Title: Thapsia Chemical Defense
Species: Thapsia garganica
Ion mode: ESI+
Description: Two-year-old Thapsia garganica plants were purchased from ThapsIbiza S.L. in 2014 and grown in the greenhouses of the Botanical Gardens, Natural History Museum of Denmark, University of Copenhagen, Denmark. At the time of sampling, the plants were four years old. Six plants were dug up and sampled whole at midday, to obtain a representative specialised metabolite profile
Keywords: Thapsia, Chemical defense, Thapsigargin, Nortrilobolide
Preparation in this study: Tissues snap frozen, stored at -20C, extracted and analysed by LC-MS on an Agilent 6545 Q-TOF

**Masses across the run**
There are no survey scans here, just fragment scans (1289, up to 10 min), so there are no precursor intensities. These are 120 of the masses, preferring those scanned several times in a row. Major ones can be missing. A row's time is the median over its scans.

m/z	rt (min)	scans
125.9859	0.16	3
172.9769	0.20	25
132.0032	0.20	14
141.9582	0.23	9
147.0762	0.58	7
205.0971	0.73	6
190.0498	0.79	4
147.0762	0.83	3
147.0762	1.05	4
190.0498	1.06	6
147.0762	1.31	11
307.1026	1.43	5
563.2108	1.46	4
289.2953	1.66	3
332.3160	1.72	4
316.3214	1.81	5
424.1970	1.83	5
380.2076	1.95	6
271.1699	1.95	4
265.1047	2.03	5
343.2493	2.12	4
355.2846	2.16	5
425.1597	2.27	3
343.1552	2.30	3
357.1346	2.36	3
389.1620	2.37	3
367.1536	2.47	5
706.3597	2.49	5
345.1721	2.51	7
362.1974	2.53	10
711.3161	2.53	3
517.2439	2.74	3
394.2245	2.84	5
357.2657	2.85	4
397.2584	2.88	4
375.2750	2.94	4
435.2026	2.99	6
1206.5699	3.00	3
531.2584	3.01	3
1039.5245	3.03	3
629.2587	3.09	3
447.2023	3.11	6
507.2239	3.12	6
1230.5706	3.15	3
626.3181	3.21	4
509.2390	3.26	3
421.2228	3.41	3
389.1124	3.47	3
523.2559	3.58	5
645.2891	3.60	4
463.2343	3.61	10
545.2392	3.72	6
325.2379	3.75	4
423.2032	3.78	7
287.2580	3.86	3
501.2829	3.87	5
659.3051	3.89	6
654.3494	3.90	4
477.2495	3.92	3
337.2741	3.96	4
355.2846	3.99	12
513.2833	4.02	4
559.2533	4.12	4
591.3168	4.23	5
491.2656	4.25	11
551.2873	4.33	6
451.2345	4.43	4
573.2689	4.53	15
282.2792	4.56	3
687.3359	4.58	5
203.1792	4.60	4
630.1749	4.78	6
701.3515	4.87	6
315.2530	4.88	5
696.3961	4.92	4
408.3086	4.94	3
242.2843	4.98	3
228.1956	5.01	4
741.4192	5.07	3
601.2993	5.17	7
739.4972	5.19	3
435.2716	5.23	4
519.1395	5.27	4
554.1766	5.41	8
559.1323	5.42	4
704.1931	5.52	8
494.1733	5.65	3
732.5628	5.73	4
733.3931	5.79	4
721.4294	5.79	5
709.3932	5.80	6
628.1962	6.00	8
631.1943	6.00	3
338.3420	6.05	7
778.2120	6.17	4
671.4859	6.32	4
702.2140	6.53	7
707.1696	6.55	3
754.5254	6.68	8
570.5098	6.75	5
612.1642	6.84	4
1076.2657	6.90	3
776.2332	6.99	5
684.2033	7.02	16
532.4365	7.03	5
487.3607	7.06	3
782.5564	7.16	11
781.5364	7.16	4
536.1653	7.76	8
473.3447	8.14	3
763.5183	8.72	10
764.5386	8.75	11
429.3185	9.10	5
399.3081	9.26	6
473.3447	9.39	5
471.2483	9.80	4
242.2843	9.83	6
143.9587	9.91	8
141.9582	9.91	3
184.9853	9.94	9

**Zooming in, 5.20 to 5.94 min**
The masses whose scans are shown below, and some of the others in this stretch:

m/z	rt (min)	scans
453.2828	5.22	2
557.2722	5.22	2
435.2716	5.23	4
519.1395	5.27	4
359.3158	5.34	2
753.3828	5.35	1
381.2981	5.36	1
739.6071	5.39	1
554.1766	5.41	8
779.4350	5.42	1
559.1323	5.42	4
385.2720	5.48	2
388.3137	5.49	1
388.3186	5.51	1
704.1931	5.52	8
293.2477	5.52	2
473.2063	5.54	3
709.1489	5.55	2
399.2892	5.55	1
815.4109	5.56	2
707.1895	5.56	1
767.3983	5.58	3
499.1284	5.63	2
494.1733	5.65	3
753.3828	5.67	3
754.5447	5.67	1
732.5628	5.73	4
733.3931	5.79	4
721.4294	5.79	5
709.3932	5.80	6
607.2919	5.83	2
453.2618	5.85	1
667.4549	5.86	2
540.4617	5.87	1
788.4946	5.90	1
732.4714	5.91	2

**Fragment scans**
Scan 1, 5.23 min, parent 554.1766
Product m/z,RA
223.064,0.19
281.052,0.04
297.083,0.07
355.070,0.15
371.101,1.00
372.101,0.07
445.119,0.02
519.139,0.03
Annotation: Likely siloxane background ion. Estimated probability 0.95.

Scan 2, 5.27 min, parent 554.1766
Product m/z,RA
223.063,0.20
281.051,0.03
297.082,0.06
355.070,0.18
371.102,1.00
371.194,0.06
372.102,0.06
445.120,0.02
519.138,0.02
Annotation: Likely siloxane background ion. Estimated probability 0.95.

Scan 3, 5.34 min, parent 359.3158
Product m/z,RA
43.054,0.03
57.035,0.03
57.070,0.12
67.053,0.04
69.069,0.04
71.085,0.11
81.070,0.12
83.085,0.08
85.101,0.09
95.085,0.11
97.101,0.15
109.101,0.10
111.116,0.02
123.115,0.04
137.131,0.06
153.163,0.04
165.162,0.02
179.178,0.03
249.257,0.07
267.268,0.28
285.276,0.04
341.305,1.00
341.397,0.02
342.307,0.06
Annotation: [M+H]+ of C21H42O4. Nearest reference: MG 18:0; the fit is partial. Belongs to monoacylglycerol.
Fragment ions:
- 57.070 = C4H9+
- 69.069 = C5H9+
- 71.085 = C5H11+
- 81.070 = C6H9+
- 83.085 = C6H11+
- 85.101 = C6H13+
- 95.085 = C7H11+
- 97.101 = C7H13+
- 109.101 = C8H13+
- 111.116 = C8H15+
- 137.131 = C10H17+
- 249.257 = C18H33+
- 267.268 = C18H35O+ (loss of C3H8O3)
- 341.305 = C21H41O3+ (loss of H2O)

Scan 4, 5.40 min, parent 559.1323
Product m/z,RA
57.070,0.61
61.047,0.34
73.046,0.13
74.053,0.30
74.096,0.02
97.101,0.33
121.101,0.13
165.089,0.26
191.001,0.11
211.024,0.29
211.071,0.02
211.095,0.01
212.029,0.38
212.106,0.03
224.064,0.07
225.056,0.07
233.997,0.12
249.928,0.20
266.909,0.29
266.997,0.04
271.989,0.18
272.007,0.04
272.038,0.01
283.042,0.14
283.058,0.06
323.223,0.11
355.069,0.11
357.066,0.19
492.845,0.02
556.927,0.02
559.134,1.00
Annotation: Low-mass fragments fit 121.101 C9H13+, 97.101 C7H13+, 57.070 C4H9+.

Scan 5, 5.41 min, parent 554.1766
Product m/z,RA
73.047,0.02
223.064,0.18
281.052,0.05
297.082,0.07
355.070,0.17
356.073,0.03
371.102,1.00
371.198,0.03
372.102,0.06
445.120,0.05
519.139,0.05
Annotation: Likely siloxane background ion. Estimated probability 0.95.

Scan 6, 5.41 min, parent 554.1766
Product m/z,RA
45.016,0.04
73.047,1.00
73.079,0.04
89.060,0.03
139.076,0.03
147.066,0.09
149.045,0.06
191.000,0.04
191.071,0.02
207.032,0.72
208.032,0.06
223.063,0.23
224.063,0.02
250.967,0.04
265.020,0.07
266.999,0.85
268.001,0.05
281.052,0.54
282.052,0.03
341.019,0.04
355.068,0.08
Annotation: Likely siloxane background ion. Estimated probability 0.95.

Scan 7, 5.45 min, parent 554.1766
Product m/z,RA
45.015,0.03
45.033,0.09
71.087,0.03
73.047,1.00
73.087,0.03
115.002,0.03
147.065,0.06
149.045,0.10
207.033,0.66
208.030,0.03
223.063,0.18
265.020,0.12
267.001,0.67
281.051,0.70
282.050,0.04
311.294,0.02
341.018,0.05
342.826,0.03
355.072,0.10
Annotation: Likely siloxane background ion. Estimated probability 0.95.

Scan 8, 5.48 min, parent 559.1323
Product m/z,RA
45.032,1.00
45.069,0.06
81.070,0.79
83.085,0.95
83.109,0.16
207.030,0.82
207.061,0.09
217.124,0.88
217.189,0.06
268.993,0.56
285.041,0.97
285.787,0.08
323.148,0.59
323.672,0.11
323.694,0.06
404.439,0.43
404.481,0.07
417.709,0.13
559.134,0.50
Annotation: Low-mass fragments fit 83.085 C6H11+, 81.070 C6H9+, 45.069 C3H9+, 45.032 C2H5O+.

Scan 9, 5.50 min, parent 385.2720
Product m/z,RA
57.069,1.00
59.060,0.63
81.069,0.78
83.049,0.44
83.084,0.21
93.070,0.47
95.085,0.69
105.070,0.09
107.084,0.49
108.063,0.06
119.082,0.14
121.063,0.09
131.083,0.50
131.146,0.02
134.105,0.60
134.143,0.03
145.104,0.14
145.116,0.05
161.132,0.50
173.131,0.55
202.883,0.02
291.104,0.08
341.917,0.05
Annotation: Ion formula probably C25H37O3+. This scan alone may not settle the call. Estimated probability 0.71.
Candidates, with the chance of each:
- CC1CC2C3CCC4=CC(=O)CCC4(CC4CCCCO4)C3CCC2(C)C1=O as [M+H]+ 0.09
- C=C1CCC2OC2(C)C(OC(=O)C=C(C)C)C=CC(C)(CCC=C(C)C)CC1O as [M+H-H2O]+ 0.04
- CCOC1(C(C)=O)CCC2C3C=CC(=CC=O)C(C)(C4CC4C)C3CCC21C as [M+H]+ 0.03
- something else 0.84
Fragment ions:
- 57.069 = C4H9+
- 81.069 = C6H9+
- 83.049 = C5H7O+
- 83.084 = C6H11+
- 93.070 = C7H9+
- 95.085 = C7H11+
- 105.070 = C8H9+
- 161.132 = C12H17+
- 173.131 = C13H17+

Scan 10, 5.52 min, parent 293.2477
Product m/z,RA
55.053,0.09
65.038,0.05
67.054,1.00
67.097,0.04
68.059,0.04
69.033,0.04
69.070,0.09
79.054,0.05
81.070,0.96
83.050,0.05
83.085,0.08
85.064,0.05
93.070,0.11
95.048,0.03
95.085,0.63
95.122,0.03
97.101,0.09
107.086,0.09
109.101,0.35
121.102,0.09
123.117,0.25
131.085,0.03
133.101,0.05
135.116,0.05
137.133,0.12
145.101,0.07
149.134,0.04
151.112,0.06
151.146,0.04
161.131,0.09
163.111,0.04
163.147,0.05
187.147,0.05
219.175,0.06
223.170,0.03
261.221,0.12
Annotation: Tentatively the lipid FA 18:3 methyl ester (C19H32O2, [M+H]+). Estimated probability 0.83.
Fragment ions:
- 55.053 = C4H7+
- 65.038 = C5H5+
- 67.054 = C5H7+
- 69.070 = C5H9+
- 79.054 = C6H7+
- 81.070 = C6H9+
- 83.085 = C6H11+
- 85.064 = C5H9O+
- 93.070 = C7H9+
- 95.085 = C7H11+ (loss of C12H22O2)
- 97.101 = C7H13+ (loss of C12H20O2)
- 107.086 = C8H11+ (loss of C11H22O2)
- 109.101 = C8H13+ (loss of C11H20O2)
- 123.117 = C9H15+ (loss of C10H18O2)
- 133.101 = C10H13+ (loss of C9H20O2)
- 135.116 = C10H15+ (loss of C9H18O2)
- 137.133 = C10H17+ (loss of C9H16O2)
- 145.101 = C11H13+
- 161.131 = C12H17+ (loss of C7H16O2)
- 163.147 = C12H19+ (loss of C7H14O2)
- 219.175 = C15H23O+ (loss of C4H10O)
- 261.221 = C18H29O+ (loss of CH4O)

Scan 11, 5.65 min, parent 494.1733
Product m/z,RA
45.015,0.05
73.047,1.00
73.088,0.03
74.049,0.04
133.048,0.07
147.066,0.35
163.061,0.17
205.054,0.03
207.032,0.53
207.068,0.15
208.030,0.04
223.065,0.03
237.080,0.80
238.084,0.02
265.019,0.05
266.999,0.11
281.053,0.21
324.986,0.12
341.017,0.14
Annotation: Likely siloxane background ion. Estimated probability 0.95.

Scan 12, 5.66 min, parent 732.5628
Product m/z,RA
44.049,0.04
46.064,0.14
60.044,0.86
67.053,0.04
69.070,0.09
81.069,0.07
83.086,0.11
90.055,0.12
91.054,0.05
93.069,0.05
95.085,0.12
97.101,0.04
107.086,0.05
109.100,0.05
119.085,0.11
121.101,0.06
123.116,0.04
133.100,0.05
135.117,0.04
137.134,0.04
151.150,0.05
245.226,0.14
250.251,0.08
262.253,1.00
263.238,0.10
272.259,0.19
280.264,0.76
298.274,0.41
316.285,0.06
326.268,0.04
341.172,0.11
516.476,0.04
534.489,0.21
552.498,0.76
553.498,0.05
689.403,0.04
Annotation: C40H78NO10+; most likely C40H77NO10 as [M+H]+. No structure assigned. Estimated probability 0.96. Likely class: Sphingolipids.
Fragment ions:
- 44.049 = C2H6N+
- 46.064 = C2H8N+
- 60.044 = C2H6NO+
- 67.053 = C5H7+
- 69.070 = C5H9+
- 81.069 = C6H9+
- 83.086 = C6H11+
- 90.055 = C3H8NO2+
- 91.054 = C7H7+
- 93.069 = C7H9+
- 95.085 = C7H11+
- 97.101 = C7H13+
- 107.086 = C8H11+
- 109.100 = C8H13+
- 119.085 = C9H11+
- 121.101 = C9H13+
- 123.116 = C9H15+
- 133.100 = C10H13+
- 245.226 = C18H29+
- 250.251 = C17H32N+
- 262.253 = C18H32N+
- 272.259 = C16H34NO2+
- 280.264 = C18H34NO+
- 298.274 = C18H36NO2+
- 316.285 = C18H38NO3+
- 326.268 = C19H36NO3+
- 341.172 = C21H25O4+
- 534.489 = C34H64NO3+ (loss of C6H14O7)
- 552.498 = C34H66NO4+ (loss of C6H12O6)
- 553.498 = C38H65O2+

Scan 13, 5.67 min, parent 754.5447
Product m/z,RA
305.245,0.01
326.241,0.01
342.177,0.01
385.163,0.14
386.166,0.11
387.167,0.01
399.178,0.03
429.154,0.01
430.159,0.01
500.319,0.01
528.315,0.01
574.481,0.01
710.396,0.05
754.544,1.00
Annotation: Comes out with scan 12, and together they fit one molecule, C40H77NO10, as [M+H]+ there and [M+Na]+ here. The ion is then C40H77NNaO10+.

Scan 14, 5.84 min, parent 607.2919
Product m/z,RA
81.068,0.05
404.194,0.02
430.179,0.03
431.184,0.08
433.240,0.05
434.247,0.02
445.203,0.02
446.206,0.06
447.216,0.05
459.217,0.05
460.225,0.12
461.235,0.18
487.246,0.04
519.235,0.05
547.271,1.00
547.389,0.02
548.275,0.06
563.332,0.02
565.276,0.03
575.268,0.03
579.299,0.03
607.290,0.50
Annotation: Ion formula probably C36H39N4O5+. Estimated probability 0.55.
Candidates for C36H38N4O5 [M+H]+, with the chance of each:
- C=Cc1c(C)c2cc3nc(c4c5[nH]c(cc6nc(cc1[nH]2)C(C)=C6CC)c(C)c5=C(O)C4C(=O)OC)C(CCC(=O)OC)C=3C 0.05
- C=CC1=C(C)c2cc3nc(c4c5[nH]c(cc6[nH]c(cc1n2)c(C)c6CC)c(C)c5C(=O)OC(=O)C4)C(CCCOC(C)=O)C3C 0.05
- something else 0.90
Fragment ions:
- 446.206 = C26H28N3O4+ (loss of C10H11NO)
- 460.225 = C32H30NO2+ (loss of C4H9N3O3)
- 461.235 = C32H31NO2+•
- 519.235 = C32H31N4O3+ (loss of C4H8O2)
- 547.271 = C34H35N4O3+ (loss of C2H4O2)
- 607.290 = C36H39N4O5+ (precursor)

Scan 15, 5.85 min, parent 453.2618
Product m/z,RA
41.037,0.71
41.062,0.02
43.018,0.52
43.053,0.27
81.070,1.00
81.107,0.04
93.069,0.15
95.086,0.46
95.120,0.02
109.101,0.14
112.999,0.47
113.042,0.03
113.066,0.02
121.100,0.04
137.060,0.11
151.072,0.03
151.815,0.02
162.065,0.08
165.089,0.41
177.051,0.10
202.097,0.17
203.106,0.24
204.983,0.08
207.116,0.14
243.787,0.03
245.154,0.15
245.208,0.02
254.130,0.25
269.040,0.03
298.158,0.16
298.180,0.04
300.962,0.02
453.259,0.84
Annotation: Low-mass fragments fit 109.101 C8H13+, 95.086 C7H11+, 93.069 C7H9+, 81.070 C6H9+, 43.053 C3H7+, 43.018 C2H3O+.

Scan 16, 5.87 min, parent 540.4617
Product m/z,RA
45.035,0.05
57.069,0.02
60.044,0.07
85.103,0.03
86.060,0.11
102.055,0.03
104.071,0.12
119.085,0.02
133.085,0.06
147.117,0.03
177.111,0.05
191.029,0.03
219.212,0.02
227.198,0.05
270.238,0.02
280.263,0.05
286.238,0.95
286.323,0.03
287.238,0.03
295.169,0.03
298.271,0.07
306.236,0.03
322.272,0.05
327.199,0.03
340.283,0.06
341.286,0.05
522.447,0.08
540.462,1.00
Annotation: Ion formula probably C32H62NO5+. Estimated probability 0.77.
Fragment ions:
- 60.044 = C2H6NO+
- 86.060 = C4H8NO+
- 104.071 = C4H10NO2+
- 280.263 = C18H34NO+
- 286.238 = C16H32NO3+
- 322.272 = C20H36NO2+
- 340.283 = C20H38NO3+
- 522.447 = C32H60NO4+ (loss of H2O)
- 540.462 = C32H62NO5+ (precursor)

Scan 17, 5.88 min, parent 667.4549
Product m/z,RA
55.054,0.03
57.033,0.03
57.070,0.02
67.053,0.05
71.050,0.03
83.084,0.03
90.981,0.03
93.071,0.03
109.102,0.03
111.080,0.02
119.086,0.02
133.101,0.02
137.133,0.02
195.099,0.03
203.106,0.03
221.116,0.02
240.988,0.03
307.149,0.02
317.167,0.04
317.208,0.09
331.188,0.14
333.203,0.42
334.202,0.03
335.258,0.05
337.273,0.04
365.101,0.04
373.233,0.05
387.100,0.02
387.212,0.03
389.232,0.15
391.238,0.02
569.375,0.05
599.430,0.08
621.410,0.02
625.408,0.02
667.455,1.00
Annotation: Low-mass fragments fit 133.101 C10H13+, 111.080 C7H11O+, 67.053 C5H7+, 57.070 C4H9+, 57.033 C3H5O+, 55.054 C4H7+.

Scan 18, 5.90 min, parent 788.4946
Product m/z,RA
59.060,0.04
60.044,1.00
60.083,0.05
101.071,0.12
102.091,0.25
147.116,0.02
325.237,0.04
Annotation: Low-mass fragments fit 102.091 C5H12NO+, 101.071 C4H9N2O+, 60.044 C2H6NO+.

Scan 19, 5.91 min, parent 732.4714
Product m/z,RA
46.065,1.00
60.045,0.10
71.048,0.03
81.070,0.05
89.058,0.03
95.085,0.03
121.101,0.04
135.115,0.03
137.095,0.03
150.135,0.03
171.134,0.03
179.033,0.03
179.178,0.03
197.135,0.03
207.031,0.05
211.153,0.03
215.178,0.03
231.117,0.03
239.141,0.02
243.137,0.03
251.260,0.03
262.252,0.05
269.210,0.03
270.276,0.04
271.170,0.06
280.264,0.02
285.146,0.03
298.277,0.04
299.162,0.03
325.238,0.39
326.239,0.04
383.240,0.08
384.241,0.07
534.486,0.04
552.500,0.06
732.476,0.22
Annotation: Low-mass fragments fit 60.045 C2H6NO+, 46.065 C2H8N+.

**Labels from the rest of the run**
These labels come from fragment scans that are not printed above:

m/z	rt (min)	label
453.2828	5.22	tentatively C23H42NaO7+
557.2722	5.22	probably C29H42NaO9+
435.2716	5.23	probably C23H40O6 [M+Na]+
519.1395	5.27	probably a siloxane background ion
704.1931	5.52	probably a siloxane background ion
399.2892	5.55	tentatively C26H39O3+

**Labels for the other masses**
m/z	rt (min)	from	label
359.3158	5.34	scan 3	tentatively MG 18:0 or an isomer, C21H42O4 [M+H]+
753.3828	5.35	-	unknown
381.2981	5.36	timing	probably [M+Na]+ of the molecule that gives 359.3158 (tentatively MG 18:0 or an isomer)
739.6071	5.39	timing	probably [2M+Na]+ of the molecule that gives 359.3158 (tentatively MG 18:0 or an isomer)
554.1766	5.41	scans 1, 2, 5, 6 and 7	probably a siloxane background ion
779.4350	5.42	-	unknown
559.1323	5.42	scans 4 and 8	unknown
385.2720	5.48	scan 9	tentatively C25H37O3+
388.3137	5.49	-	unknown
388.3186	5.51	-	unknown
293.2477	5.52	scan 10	tentatively FA 18:3 methyl ester, C19H32O2 [M+H]+
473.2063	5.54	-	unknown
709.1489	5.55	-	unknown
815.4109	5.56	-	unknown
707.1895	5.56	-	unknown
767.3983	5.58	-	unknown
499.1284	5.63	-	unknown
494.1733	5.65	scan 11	probably a siloxane background ion
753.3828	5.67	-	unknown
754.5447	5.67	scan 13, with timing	probably [M+Na]+ of the molecule that gives 732.5628 (C40H77NO10)
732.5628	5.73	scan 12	probably C40H77NO10 [M+H]+
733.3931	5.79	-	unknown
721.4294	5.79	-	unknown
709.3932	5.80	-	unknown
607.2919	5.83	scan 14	tentatively C36H39N4O5+
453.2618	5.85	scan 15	unknown
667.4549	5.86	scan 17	unknown
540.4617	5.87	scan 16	tentatively C32H62NO5+
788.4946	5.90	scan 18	unknown
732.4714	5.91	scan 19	unknown

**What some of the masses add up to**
- At 5.34 min, 3 masses probably come from one molecule, tentatively MG 18:0 or an isomer (C21H42O4): 359.3158 [M+H]+, 381.2981 [M+Na]+ and 739.6071 [2M+Na]+.
- At 5.73 min, 2 masses probably come from one molecule, C40H77NO10: 732.5628 [M+H]+ and 754.5447 [M+Na]+.